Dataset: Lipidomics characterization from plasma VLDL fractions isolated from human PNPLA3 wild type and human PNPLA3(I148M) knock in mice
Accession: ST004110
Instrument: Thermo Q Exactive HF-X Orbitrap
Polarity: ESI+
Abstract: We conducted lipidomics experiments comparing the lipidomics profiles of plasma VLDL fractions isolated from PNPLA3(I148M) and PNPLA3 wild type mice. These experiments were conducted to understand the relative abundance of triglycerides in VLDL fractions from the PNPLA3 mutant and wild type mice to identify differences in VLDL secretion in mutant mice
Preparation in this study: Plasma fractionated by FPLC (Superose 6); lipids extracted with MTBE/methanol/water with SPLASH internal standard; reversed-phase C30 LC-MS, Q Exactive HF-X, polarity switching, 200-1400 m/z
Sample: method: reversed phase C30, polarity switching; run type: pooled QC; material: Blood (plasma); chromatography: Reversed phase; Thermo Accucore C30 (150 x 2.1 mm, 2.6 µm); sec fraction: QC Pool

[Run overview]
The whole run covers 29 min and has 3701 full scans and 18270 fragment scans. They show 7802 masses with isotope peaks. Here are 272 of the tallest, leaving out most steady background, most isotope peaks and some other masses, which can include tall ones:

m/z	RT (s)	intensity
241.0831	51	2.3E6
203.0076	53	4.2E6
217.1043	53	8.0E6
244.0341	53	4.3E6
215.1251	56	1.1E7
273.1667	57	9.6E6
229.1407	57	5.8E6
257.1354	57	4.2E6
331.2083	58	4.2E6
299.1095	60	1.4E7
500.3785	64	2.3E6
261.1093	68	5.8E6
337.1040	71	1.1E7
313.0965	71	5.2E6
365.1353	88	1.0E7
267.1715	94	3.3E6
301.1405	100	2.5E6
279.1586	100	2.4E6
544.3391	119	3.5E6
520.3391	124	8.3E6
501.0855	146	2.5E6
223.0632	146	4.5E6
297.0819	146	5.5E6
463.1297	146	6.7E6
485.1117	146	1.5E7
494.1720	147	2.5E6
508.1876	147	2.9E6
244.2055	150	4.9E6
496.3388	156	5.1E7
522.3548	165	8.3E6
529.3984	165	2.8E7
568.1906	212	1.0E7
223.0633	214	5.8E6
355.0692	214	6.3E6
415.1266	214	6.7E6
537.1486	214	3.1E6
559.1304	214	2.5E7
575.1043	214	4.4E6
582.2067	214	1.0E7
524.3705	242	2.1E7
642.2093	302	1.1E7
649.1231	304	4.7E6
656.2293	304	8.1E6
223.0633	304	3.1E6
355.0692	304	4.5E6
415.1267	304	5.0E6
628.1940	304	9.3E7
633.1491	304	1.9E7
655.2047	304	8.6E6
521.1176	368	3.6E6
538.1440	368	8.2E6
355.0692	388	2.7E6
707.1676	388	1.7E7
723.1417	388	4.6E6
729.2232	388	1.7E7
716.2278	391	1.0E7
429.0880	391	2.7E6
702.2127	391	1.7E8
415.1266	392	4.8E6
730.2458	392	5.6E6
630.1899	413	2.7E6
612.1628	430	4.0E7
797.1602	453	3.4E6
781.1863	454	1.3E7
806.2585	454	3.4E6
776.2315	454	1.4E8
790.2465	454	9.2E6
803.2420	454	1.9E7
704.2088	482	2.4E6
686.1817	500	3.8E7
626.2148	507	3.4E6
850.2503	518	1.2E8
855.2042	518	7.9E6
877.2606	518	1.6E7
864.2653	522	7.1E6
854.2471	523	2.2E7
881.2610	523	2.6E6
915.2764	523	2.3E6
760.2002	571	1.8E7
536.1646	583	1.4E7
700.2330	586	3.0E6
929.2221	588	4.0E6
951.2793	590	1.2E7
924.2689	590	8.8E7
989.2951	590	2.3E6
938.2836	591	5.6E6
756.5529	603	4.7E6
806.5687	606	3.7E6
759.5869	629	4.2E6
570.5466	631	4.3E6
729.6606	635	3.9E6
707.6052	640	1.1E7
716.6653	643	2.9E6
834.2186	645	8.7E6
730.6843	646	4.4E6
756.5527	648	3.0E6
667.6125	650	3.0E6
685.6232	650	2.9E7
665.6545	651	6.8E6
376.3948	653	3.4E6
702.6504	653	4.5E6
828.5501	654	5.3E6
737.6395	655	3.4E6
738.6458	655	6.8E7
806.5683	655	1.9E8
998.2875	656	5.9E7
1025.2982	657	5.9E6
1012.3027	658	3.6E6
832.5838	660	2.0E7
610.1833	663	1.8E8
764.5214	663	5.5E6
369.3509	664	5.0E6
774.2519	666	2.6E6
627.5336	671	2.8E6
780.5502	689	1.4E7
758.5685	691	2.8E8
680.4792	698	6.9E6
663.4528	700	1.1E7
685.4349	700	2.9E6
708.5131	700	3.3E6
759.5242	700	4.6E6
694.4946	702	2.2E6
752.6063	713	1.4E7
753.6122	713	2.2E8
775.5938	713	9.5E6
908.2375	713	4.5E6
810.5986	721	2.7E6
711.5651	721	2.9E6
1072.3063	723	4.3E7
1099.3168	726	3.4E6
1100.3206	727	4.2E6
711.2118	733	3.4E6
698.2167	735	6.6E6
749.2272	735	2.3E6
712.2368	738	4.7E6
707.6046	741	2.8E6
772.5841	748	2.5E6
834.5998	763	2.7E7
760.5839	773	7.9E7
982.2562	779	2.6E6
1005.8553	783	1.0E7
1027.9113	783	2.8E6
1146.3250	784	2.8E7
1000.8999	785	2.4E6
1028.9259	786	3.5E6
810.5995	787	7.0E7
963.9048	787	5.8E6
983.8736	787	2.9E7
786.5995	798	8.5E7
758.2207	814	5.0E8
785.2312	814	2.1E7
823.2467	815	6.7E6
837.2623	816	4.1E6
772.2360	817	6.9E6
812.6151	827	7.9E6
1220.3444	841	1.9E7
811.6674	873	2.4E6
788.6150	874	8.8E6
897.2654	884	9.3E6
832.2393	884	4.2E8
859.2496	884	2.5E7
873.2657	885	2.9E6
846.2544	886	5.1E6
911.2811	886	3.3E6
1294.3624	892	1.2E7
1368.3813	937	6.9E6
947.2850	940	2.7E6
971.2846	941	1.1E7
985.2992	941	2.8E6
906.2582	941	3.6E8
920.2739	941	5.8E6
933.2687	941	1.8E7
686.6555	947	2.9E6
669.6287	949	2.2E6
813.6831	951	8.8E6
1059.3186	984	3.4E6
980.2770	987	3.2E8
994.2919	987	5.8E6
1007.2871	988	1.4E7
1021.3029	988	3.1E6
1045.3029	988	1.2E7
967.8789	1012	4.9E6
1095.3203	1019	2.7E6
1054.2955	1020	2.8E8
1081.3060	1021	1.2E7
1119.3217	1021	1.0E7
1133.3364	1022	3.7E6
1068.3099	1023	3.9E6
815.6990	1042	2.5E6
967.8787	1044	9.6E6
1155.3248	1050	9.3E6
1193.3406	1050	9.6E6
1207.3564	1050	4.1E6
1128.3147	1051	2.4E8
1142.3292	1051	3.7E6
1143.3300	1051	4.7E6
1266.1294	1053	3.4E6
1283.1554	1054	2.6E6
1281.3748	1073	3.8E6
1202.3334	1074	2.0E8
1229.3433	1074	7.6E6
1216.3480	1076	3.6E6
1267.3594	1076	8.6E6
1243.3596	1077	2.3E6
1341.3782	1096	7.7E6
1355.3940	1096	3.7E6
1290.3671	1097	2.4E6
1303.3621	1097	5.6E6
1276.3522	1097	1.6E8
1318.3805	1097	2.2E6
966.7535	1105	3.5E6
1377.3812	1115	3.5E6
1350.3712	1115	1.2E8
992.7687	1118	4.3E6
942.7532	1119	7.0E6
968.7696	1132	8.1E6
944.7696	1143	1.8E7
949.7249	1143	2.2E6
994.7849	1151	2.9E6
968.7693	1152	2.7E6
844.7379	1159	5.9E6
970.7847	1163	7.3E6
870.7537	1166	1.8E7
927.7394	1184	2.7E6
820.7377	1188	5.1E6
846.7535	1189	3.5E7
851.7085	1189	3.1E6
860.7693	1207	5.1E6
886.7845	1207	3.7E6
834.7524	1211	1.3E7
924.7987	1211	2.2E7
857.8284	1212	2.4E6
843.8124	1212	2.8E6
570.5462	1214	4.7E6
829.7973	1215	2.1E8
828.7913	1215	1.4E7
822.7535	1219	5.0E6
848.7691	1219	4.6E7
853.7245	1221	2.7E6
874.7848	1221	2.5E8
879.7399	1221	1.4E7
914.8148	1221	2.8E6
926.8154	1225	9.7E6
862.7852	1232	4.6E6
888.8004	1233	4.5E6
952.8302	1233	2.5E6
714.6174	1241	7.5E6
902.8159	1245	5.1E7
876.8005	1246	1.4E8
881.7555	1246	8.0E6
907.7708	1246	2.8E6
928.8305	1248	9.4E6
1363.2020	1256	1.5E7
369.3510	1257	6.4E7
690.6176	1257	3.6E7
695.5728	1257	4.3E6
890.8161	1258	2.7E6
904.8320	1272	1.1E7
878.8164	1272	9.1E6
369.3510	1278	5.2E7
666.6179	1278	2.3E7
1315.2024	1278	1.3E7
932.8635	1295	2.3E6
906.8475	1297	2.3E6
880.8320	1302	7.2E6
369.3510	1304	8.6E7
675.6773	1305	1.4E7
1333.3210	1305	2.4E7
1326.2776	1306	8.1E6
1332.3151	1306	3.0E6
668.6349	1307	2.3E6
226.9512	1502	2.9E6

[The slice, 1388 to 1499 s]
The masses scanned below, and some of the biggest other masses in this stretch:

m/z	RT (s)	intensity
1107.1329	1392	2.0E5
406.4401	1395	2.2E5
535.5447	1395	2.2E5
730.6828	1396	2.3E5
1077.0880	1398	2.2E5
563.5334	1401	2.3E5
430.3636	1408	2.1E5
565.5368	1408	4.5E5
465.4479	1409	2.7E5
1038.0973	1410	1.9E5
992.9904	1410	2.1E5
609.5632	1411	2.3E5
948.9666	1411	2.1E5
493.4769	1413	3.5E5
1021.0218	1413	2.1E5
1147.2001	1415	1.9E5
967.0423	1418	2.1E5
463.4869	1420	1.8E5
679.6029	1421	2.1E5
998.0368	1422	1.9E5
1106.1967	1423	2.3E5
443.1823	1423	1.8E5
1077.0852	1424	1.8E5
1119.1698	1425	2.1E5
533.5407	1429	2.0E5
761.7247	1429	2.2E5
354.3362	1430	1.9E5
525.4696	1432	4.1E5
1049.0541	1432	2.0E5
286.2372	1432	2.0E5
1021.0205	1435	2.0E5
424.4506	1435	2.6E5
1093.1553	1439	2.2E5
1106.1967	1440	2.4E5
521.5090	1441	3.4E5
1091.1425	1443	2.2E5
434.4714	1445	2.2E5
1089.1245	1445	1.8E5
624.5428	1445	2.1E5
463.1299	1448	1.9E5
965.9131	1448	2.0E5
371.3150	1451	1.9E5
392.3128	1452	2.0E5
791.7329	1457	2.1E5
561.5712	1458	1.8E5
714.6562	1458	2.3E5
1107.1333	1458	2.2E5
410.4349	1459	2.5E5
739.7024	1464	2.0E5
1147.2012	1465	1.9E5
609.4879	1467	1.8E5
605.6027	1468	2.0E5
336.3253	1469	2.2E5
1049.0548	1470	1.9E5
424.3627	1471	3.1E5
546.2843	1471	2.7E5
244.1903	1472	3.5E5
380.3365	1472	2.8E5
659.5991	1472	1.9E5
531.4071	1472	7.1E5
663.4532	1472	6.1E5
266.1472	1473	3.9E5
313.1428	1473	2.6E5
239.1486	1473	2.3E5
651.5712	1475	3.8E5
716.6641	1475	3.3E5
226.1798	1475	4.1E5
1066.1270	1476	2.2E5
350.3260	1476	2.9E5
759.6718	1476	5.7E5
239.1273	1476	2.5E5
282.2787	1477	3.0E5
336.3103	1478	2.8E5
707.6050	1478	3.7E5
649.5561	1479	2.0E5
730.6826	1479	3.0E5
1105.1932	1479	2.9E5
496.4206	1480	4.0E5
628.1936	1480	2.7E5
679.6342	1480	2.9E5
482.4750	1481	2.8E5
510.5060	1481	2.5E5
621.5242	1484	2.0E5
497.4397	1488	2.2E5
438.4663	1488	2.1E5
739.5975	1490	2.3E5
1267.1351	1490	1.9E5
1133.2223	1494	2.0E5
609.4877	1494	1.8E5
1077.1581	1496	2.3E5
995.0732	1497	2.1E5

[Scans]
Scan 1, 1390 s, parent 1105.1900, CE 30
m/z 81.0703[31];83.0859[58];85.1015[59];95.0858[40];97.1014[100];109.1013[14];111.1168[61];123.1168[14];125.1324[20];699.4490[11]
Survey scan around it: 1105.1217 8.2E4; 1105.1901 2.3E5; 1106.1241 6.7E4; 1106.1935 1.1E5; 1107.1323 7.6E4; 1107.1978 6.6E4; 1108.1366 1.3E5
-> By mass alone: 125.1324 C9H17+, 123.1168 C9H15+, 111.1168 C8H15+, 109.1013 C8H13+, 97.1014 C7H13+, 95.0858 C7H11+, 85.1015 C6H13+, 83.0859 C6H11+, 81.0703 C6H9+.

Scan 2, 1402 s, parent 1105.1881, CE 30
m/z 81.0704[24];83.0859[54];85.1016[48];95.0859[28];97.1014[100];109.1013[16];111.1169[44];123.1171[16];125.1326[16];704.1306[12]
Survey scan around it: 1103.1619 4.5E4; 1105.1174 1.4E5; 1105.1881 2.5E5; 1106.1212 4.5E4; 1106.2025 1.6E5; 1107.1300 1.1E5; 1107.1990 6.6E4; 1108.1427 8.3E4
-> By mass alone: 125.1326 C9H17+, 123.1171 C9H15+, 111.1169 C8H15+, 109.1013 C8H13+, 97.1014 C7H13+, 95.0859 C7H11+, 85.1016 C6H13+, 83.0859 C6H11+, 81.0704 C6H9+.

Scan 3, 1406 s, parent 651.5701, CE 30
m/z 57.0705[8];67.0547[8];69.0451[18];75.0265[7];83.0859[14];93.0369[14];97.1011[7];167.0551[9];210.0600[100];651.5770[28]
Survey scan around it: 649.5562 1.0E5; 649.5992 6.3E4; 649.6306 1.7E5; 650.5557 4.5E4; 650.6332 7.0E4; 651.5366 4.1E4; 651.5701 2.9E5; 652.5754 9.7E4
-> By mass alone: 97.1011 C7H13+, 83.0859 C6H11+, 69.0451 C3H5N2+, 67.0547 C5H7+.

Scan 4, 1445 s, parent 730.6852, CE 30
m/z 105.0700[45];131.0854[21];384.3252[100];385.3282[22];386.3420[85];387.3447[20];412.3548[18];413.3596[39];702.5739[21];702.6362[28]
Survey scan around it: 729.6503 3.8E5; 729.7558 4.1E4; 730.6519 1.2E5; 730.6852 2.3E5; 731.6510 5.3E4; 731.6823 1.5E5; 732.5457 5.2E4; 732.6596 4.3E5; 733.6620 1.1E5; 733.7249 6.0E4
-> By mass alone: 131.0854 C10H11+, 105.0700 C8H9+.

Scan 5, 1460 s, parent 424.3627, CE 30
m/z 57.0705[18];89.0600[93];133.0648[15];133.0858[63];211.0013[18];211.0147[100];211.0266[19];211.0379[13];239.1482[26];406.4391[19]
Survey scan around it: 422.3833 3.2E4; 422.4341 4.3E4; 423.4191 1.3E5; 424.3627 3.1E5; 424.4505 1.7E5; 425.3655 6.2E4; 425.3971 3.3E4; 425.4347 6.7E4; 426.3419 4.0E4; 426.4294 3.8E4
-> Ion formula probably C22H50NO6+. A better scan would help confirm this. Confidence 0.73.
Assigned peaks: m/z 57.0705 C4H9+; m/z 133.0648 C9H9O+; m/z 239.1482 C10H23O6+

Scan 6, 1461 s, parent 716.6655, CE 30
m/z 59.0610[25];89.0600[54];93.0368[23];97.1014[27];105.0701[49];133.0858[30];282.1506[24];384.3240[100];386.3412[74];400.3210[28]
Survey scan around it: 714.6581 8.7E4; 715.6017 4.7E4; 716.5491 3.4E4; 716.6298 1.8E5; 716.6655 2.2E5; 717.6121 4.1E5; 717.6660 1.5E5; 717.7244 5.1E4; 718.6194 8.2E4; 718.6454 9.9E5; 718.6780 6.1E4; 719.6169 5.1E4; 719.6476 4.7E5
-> By mass alone: 133.0858 C6H13O3+, 105.0701 C8H9+, 97.1014 C7H13+, 89.0600 C4H9O2+. Possible markers: 133.0858 (polyethylene glycol unit), 89.0600 (polyethylene glycol unit).

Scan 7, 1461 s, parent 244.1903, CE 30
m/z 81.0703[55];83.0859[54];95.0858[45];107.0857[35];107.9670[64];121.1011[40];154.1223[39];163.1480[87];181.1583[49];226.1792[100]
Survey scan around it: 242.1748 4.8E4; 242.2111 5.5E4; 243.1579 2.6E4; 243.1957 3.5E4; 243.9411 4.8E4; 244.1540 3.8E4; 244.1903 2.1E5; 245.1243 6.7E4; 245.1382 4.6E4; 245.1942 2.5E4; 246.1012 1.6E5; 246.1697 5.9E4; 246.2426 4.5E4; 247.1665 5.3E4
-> Ion C13H26NO3+, likely [M+H]+ of C13H25NO3; structure open. Confidence 0.91.
Candidates for C13H25NO3 [M+H]+, with the chance of each: 8% 12-formamidododecanoic acid, O=CNCCCCCCCCCCCC(=O)O; 8% N-Undecanoylglycine, CCCCCCCCCCC(=O)NCC(=O)O; 3% 13-amino-13-oxotridecanoic acid, NC(=O)CCCCCCCCCCCC(=O)O (in silico); 81% not listed
Assigned peaks: m/z 81.0703 C6H9+; m/z 83.0859 C6H11+; m/z 95.0858 C7H11+; m/z 107.0857 C8H11+; m/z 121.1011 C9H13+; m/z 154.1223 C9H16NO+; m/z 163.1480 C12H19+; m/z 181.1583 C12H21O+

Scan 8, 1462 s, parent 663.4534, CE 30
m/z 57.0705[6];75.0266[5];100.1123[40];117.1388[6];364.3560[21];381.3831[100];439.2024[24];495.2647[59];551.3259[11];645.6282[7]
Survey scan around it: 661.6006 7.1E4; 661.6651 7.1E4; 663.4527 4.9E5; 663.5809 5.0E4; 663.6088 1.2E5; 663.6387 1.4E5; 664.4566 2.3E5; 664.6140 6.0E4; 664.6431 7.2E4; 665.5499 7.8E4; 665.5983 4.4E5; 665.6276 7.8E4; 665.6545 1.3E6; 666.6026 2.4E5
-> Ion C42H64O4P+, likely [M+H]+ of C42H63O4P; structure open.

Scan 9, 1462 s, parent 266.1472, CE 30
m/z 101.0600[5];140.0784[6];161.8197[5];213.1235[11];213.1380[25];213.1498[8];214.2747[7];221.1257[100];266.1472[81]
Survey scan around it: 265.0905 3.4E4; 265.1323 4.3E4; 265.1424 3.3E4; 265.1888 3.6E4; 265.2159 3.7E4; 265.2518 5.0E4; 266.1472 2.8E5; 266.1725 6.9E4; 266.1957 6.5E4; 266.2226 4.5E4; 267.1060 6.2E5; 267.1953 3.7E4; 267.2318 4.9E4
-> Ion C11H21N3NaO3+, likely [M+Na]+ of C11H21N3O3; structure open. Confidence 0.70. Likely class: Carboxylic acids and derivatives.
Assigned peaks: m/z 101.0600 C5H9O2+; m/z 213.1235 C10H17N2O3+; m/z 221.1257 C10H18N2NaO2+; m/z 266.1472 C11H21N3NaO3+ precursor

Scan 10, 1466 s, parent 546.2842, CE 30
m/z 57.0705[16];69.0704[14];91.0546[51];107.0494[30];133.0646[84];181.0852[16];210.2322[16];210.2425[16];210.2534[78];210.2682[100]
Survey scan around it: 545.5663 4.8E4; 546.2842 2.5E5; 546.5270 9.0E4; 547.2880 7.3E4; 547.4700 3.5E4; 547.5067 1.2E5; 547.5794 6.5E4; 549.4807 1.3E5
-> By mass alone: 133.0646 C9H9O+, 107.0494 C7H7O+, 91.0546 C7H7+, 69.0704 C5H9+. Possible markers: 91.0546 (benzyl or tropylium).

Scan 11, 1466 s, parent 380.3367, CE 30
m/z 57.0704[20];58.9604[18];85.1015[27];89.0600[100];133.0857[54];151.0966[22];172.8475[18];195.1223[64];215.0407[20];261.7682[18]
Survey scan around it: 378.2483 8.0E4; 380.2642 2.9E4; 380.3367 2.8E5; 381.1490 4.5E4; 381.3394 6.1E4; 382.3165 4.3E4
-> 3,6,9,12-Tetraoxatetracosan-1-ol, CCCCCCCCCCCCOCCOCCOCCOCCO or a close isomer (C20H42O5, [M+NH4]+). Confidence 0.92. Likely class: Organooxygen compounds.
Candidates for C20H42O5 [M+NH4]+, with the chance of each: 38% 3,6,9,12-Tetraoxatetracosan-1-ol, CCCCCCCCCCCCOCCOCCOCCOCCO; 5% 2-[2-[2-[2-(5-methylundecoxy)ethoxy]ethoxy]ethoxy]ethanol, CCCCCCC(C)CCCCOCCOCCOCCOCCO; 57% not listed
Assigned peaks: m/z 57.0704 C4H9+; m/z 85.1015 C6H13+; m/z 151.0966 C6H15O4+; m/z 195.1223 C8H19O5+

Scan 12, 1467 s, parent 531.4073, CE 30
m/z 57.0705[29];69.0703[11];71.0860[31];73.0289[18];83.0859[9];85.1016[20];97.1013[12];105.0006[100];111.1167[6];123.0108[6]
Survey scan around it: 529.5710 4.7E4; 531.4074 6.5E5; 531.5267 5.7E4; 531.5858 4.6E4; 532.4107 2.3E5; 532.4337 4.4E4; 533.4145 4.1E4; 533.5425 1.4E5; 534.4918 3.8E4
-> [M+H]+ of C30H58O5S; probably CCCCCCCCCCCCOC(=O)CCSCCC(=O)OCCCCCCC(O)CCCCC or a near isomer. Confidence 0.85. Likely class: Carboxylic acids and derivatives.
Assigned peaks: m/z 57.0705 C4H9+; m/z 69.0703 C5H9+; m/z 71.0860 C5H11+; m/z 73.0289 C3H5O2+; m/z 83.0859 C6H11+; m/z 85.1016 C6H13+; m/z 97.1013 C7H13+; m/z 105.0006 C3H5O2S+; m/z 111.1167 C8H15+; m/z 123.0108 C3H7O3S+

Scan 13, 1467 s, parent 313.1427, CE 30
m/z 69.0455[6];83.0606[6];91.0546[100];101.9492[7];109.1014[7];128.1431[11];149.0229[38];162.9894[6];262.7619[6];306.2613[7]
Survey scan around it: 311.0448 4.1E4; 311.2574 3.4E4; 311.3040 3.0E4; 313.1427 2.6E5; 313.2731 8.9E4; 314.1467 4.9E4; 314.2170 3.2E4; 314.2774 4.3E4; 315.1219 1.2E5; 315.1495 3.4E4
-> Benzyl butyl phthalate, CCCCOC(=O)c1ccccc1C(=O)OCc1ccccc1 or a close isomer (C19H20O4, [M+H]+). Confidence 0.93. Likely class: Benzene and substituted derivatives.
Candidates for C19H20O4 [M+H]+, with the chance of each: 45% Benzyl butyl phthalate, CCCCOC(=O)c1ccccc1C(=O)OCc1ccccc1; 55% not listed
Assigned peaks: m/z 91.0546 C7H7+; m/z 109.1014 C8H13+; m/z 149.0229 C8H5O3+

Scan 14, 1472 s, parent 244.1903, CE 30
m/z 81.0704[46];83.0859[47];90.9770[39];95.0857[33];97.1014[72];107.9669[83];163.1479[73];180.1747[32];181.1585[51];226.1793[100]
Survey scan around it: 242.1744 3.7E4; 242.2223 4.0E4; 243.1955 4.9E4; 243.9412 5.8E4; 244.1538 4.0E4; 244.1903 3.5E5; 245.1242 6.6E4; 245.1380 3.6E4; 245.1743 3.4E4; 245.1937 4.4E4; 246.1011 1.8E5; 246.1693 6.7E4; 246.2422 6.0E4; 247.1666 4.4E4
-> Ion C13H26NO3+, likely [M+H]+ of C13H25NO3; structure open. Confidence 0.87.
Candidates for C13H25NO3 [M+H]+, with the chance of each: 7% 12-formamidododecanoic acid, O=CNCCCCCCCCCCCC(=O)O; 7% N-Undecanoylglycine, CCCCCCCCCCC(=O)NCC(=O)O; 3% 13-amino-13-oxotridecanoic acid, NC(=O)CCCCCCCCCCCC(=O)O (in silico); 83% not listed
Assigned peaks: m/z 81.0704 C6H9+; m/z 83.0859 C6H11+; m/z 95.0857 C7H11+; m/z 97.1014 C7H13+; m/z 163.1479 C12H19+; m/z 180.1747 C12H22N+; m/z 181.1585 C12H21O+

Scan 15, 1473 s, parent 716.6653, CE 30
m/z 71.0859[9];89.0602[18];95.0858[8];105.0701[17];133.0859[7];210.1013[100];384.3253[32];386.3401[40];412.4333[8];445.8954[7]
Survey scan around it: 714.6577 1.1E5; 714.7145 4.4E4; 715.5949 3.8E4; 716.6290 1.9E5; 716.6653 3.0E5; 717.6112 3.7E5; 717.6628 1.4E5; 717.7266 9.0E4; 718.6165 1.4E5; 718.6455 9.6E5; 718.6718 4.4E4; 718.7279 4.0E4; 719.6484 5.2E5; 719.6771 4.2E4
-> By mass alone: 133.0859 C6H13O3+, 105.0701 C8H9+, 95.0858 C7H11+, 89.0602 C4H9O2+, 71.0859 C5H11+. Possible markers: 89.0602 (polyethylene glycol unit).

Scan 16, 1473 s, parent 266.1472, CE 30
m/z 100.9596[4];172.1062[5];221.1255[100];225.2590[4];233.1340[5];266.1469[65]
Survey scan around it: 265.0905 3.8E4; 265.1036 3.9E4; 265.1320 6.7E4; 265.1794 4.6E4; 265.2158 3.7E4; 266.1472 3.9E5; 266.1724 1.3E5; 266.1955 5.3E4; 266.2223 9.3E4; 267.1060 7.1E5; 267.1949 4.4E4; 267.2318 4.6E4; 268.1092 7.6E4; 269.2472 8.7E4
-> Ion formula probably C11H21N3NaO3+. Confidence 0.50. Likely class: Carboxylic acids and derivatives.
Assigned peaks: m/z 172.1062 C5H15N3NaO2+; m/z 221.1255 C10H18N2NaO2+; m/z 266.1469 C11H21N3NaO3+ precursor

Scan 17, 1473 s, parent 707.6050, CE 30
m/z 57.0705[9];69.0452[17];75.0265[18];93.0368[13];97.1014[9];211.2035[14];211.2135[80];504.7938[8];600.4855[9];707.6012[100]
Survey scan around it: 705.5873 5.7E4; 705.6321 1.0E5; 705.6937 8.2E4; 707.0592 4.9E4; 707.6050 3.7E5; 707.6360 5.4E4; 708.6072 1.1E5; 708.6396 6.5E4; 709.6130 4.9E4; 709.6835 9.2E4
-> By mass alone: 97.1014 C7H13+, 69.0452 C3H5N2+.

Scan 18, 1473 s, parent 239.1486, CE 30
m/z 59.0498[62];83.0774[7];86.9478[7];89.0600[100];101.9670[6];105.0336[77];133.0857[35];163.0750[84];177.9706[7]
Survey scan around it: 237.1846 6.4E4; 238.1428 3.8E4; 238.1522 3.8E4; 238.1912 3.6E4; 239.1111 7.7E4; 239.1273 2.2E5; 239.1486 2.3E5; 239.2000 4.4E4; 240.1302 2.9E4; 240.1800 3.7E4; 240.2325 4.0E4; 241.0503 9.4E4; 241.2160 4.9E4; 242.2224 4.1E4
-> Composition C10H23O6+; not identified further. May be an in-source fragment. Confidence 0.97.
Assigned peaks: m/z 59.0498 C3H7O+; m/z 89.0600 C4H9O2+; m/z 105.0336 C7H5O+; m/z 133.0857 C6H13O3+

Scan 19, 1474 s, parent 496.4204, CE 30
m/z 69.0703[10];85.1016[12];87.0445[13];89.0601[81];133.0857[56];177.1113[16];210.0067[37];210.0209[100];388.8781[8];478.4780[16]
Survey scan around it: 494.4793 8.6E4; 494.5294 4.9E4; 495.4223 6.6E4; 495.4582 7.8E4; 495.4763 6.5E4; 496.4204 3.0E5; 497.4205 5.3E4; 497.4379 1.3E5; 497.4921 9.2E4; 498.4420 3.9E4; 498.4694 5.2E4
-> Ion formula probably C26H58NO7+. This spectrum alone may not be enough to confirm it.

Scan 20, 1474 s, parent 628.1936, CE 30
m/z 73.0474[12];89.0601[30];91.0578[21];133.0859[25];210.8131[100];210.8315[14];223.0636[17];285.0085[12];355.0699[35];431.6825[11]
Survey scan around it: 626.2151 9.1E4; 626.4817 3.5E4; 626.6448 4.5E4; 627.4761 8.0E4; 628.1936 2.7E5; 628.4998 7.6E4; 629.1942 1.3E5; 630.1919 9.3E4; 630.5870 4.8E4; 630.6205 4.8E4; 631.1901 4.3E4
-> By mass alone: 133.0859 C6H13O3+, 89.0601 C4H9O2+. Possible markers: 133.0859 (polyethylene glycol unit), 89.0601 (polyethylene glycol unit).

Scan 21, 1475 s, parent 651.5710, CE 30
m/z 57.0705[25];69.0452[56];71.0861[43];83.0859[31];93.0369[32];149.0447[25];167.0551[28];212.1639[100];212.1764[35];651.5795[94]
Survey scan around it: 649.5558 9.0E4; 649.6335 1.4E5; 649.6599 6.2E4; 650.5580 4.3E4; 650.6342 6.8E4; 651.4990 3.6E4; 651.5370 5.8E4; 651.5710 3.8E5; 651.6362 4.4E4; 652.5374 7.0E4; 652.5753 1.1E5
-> By mass alone: 149.0447 C5H9O5+, 83.0859 C6H11+, 71.0861 C5H11+, 69.0452 C3H5N2+.

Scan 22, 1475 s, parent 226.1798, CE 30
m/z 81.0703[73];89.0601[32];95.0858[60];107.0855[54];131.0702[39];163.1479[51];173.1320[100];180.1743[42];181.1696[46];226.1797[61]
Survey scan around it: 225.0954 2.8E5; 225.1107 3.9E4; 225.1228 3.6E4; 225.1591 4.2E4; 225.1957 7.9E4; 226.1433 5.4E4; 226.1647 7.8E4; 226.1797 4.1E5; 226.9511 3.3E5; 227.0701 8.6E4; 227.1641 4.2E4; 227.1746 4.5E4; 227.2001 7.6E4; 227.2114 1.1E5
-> Composition C13H24NO2+; not identified further. Confidence 0.98.
Assigned peaks: m/z 81.0703 C6H9+; m/z 95.0858 C7H11+; m/z 107.0855 C8H11+; m/z 163.1479 C12H19+; m/z 173.1320 C13H17+; m/z 180.1743 C12H22N+; m/z 226.1797 C13H24NO2+ precursor

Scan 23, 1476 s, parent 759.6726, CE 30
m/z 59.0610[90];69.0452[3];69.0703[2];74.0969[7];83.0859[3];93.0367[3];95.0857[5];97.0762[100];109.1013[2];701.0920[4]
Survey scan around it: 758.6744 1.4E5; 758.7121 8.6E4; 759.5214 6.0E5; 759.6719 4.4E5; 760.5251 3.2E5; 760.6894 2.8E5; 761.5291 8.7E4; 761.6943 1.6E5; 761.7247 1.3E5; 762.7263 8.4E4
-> By mass alone: 97.0762 C5H9N2+, 74.0969 C4H12N+. The spectrum may be mixed.

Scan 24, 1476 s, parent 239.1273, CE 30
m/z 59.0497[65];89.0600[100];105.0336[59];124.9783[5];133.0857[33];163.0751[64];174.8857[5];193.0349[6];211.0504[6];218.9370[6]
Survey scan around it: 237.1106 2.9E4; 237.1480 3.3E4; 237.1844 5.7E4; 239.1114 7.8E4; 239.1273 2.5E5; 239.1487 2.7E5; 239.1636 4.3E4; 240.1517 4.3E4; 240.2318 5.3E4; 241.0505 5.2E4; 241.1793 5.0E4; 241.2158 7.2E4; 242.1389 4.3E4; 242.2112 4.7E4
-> Ion C13H19O4+, likely [M+H]+ of C13H18O4; structure open. Confidence 0.93.
Candidates for C13H18O4 [M+H]+, with the chance of each: 14% 2-[2-(2-methoxyethoxy)ethoxy]-1-phenylethanone, COCCOCCOCC(=O)c1ccccc1; 9% 1-(2-hydroxypropoxy)propan-2-yl benzoate, CC(O)COCC(C)OC(=O)c1ccccc1; 77% not listed
Assigned peaks: m/z 59.0497 C3H7O+; m/z 89.0600 C4H9O2+; m/z 105.0336 C7H5O+; m/z 133.0857 C6H13O3+; m/z 163.0751 C10H11O2+

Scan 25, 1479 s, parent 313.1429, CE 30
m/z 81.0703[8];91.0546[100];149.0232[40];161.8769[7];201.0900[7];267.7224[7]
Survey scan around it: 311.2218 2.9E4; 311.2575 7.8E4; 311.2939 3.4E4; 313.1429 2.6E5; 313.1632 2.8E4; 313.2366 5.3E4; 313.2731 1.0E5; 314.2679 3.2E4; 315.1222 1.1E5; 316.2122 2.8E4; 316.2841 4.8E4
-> Composition C19H21O4+; not identified further. Confidence 1.00. Likely class: Benzene and substituted derivatives.
Assigned peaks: m/z 81.0703 C6H9+; m/z 91.0546 C7H7+; m/z 149.0232 C8H5O3+

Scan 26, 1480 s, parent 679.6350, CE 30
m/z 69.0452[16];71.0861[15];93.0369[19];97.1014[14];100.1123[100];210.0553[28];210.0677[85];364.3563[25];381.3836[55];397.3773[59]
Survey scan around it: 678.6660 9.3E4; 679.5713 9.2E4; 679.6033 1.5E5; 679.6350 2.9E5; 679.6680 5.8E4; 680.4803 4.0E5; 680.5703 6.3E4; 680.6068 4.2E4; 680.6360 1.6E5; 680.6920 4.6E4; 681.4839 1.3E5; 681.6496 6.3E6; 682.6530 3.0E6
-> Composition C42H83N2O4+; not identified further. Confidence 0.95.
Assigned peaks: m/z 69.0452 C3H5N2+; m/z 71.0861 C5H11+; m/z 97.1014 C7H13+; m/z 100.1123 C6H14N+; m/z 381.3836 C24H49N2O+

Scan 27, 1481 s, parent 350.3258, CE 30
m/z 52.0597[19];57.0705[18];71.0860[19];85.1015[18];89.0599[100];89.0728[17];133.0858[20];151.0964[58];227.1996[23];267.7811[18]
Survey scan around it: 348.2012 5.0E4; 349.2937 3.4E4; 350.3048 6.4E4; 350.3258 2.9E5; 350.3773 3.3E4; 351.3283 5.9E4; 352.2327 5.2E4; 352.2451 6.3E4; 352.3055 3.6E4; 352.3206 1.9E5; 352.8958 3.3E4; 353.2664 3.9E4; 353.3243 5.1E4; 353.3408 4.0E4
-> Tentatively 2-[2-(2-tridecoxyethoxy)ethoxy]ethanol, CCCCCCCCCCCCCOCCOCCOCCO or a related isomer (C19H40O4, [M+NH4]+). Confidence 0.52. Likely class: Organooxygen compounds.
Candidates for C19H40O4 [M+NH4]+, with the chance of each: 35% 2-[2-(2-tridecoxyethoxy)ethoxy]ethanol, CCCCCCCCCCCCCOCCOCCOCCO; 65% not listed
Assigned peaks: m/z 57.0705 C4H9+; m/z 71.0860 C5H11+; m/z 85.1015 C6H13+; m/z 151.0964 C6H15O4+

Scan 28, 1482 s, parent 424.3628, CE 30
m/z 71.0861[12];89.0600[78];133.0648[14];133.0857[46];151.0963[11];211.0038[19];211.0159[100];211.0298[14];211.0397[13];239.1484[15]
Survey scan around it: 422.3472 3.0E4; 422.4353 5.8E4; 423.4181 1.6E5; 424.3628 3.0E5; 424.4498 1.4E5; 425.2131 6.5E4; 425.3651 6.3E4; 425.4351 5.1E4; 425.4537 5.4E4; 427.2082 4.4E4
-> Ion formula probably C22H50NO6+. A better scan would help confirm this. Confidence 0.73.
Assigned peaks: m/z 71.0861 C5H11+; m/z 133.0648 C9H9O+; m/z 151.0963 C6H15O4+; m/z 239.1484 C10H23O6+

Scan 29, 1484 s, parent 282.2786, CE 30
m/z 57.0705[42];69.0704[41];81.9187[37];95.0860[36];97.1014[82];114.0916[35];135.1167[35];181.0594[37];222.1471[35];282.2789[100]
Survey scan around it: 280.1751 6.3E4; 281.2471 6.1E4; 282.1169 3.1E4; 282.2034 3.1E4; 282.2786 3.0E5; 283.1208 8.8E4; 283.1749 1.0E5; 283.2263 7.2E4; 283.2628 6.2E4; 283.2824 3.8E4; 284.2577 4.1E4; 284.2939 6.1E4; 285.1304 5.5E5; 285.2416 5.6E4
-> Composition C18H36NO+; not identified further. Confidence 1.00.
Assigned peaks: m/z 57.0705 C4H9+; m/z 69.0704 C5H9+; m/z 95.0860 C7H11+; m/z 97.1014 C7H13+; m/z 114.0916 C6H12NO+; m/z 135.1167 C10H15+; m/z 282.2789 C18H36NO+ precursor

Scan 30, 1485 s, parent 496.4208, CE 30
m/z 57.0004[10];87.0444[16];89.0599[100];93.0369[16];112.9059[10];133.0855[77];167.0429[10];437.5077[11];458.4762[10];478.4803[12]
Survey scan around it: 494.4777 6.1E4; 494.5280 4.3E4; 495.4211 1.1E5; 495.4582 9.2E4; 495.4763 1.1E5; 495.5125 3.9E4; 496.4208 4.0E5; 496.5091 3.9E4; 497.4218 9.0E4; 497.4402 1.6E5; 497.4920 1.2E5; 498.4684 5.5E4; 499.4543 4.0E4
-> By mass alone: 89.0599 C4H9O2+, 87.0444 C4H7O2+. Possible markers: 89.0599 (polyethylene glycol unit).

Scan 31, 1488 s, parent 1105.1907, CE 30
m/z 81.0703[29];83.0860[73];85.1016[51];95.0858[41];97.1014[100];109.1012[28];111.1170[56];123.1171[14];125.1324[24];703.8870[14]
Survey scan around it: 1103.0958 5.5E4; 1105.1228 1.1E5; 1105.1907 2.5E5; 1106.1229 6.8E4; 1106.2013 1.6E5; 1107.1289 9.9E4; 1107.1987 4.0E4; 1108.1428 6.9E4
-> By mass alone: 125.1324 C9H17+, 123.1171 C9H15+, 111.1170 C8H15+, 109.1012 C8H13+, 97.1014 C7H13+, 95.0858 C7H11+, 85.1016 C6H13+, 83.0860 C6H11+, 81.0703 C6H9+.

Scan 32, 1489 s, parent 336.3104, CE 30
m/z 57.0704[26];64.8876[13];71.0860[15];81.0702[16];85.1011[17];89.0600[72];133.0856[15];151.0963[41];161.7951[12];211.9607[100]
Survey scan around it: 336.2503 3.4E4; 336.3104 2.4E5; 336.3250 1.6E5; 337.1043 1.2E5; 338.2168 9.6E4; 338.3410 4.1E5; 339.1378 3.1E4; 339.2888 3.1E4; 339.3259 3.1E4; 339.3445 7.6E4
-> Composition C18H42NO4+; not identified further. Confidence 0.98. Likely class: Organooxygen compounds.
Assigned peaks: m/z 57.0704 C4H9+; m/z 71.0860 C5H11+; m/z 81.0702 C6H9+; m/z 85.1011 C6H13+; m/z 151.0963 C6H15O4+

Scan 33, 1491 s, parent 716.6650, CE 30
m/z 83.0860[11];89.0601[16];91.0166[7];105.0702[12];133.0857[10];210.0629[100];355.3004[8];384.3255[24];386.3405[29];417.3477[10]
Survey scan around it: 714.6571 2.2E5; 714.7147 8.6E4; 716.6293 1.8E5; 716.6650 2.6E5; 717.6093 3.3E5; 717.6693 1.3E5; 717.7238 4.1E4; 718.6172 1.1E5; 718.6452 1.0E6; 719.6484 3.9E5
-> By mass alone: 133.0857 C6H13O3+, 105.0702 C8H9+, 89.0601 C4H9O2+, 83.0860 C6H11+. Possible markers: 89.0601 (polyethylene glycol unit).

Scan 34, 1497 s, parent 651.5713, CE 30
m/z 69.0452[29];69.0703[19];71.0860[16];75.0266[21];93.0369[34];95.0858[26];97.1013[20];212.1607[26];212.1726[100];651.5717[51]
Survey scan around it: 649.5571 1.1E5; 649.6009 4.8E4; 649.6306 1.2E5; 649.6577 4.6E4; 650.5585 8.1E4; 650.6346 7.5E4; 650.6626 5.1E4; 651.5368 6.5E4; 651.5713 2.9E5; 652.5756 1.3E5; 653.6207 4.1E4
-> By mass alone: 97.1013 C7H13+, 95.0858 C7H11+, 71.0860 C5H11+, 69.0703 C5H9+, 69.0452 C3H5N2+.

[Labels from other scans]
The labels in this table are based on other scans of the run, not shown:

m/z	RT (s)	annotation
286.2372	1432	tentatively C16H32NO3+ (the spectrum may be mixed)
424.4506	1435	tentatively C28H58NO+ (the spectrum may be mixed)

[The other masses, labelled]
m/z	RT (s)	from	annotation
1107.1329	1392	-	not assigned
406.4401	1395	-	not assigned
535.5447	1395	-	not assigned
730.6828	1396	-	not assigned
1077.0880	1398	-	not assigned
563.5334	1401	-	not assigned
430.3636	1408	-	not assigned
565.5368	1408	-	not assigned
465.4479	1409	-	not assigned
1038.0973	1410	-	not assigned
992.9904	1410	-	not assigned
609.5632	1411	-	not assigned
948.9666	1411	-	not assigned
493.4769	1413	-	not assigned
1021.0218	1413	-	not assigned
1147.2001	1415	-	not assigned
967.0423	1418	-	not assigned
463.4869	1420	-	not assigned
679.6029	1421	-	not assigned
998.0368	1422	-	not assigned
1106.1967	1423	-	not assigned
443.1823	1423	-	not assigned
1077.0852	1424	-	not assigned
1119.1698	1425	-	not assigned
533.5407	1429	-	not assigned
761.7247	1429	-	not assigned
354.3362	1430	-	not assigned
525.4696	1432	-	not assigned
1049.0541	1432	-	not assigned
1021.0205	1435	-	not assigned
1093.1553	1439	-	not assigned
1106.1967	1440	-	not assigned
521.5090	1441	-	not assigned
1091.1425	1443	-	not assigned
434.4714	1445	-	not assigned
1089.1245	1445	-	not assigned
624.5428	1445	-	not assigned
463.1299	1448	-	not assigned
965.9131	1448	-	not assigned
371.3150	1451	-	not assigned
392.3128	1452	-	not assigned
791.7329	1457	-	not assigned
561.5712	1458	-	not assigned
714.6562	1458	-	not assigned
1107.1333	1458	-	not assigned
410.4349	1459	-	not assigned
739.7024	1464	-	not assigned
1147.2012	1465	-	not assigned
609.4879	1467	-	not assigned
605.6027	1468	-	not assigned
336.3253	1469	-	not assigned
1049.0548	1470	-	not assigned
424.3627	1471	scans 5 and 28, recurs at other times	tentatively C22H50NO6+ (perhaps background, or a peak's tail)
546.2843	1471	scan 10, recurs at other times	not assigned (perhaps background, or a peak's tail)
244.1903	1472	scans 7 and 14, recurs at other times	probably C13H25NO3 [M+H]+ (perhaps background, or a peak's tail)
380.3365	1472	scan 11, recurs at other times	3,6,9,12-Tetraoxatetracosan-1-ol or an isomer, C20H42O5 [M+NH4]+, usually a lab contaminant (perhaps background, or a peak's tail)
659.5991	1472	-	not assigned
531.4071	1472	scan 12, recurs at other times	likely CCCCCCCCCCCCOC(=O)CCSCCC(=O)OCCCCCCC(O)CCCCC or an isomer, C30H58O5S [M+H]+, usually a lab contaminant (perhaps background, or a peak's tail)
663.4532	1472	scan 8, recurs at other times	probably C42H63O4P [M+H]+ (perhaps background, or a peak's tail)
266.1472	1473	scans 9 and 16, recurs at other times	probably C11H21N3O3 [M+Na]+ (perhaps background, or a peak's tail)
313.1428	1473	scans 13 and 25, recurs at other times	Benzyl butyl phthalate or an isomer, C19H20O4 [M+H]+, usually a lab contaminant (perhaps background, or a peak's tail)
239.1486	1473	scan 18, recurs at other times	C10H23O6+ (perhaps background, or a peak's tail)
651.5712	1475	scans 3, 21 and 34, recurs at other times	not assigned (perhaps background, or a peak's tail)
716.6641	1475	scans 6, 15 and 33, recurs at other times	not assigned (perhaps background, or a peak's tail)
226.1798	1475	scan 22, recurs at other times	C13H24NO2+ (perhaps background, or a peak's tail)
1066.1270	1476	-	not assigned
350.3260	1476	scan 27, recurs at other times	tentatively 2-[2-(2-tridecoxyethoxy)ethoxy]ethanol or an isomer, C19H40O4 [M+NH4]+, usually a lab contaminant (perhaps background, or a peak's tail)
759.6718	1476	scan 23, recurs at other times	not assigned (perhaps background, or a peak's tail)
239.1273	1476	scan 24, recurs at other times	probably C13H18O4 [M+H]+ (perhaps background, or a peak's tail)
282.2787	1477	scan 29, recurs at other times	C18H36NO+ (perhaps background, or a peak's tail)
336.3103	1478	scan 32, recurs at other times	C18H42NO4+ (perhaps background, or a peak's tail)
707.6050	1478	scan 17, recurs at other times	not assigned (perhaps background, or a peak's tail)
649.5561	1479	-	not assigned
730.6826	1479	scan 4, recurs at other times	not assigned (perhaps background, or a peak's tail)
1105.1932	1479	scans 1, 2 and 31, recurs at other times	not assigned (perhaps background, or a peak's tail)
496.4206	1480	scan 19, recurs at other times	tentatively C26H58NO7+ (perhaps background, or a peak's tail)
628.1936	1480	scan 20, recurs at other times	not assigned (perhaps background, or a peak's tail)
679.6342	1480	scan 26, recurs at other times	C42H83N2O4+ (perhaps background, or a peak's tail)
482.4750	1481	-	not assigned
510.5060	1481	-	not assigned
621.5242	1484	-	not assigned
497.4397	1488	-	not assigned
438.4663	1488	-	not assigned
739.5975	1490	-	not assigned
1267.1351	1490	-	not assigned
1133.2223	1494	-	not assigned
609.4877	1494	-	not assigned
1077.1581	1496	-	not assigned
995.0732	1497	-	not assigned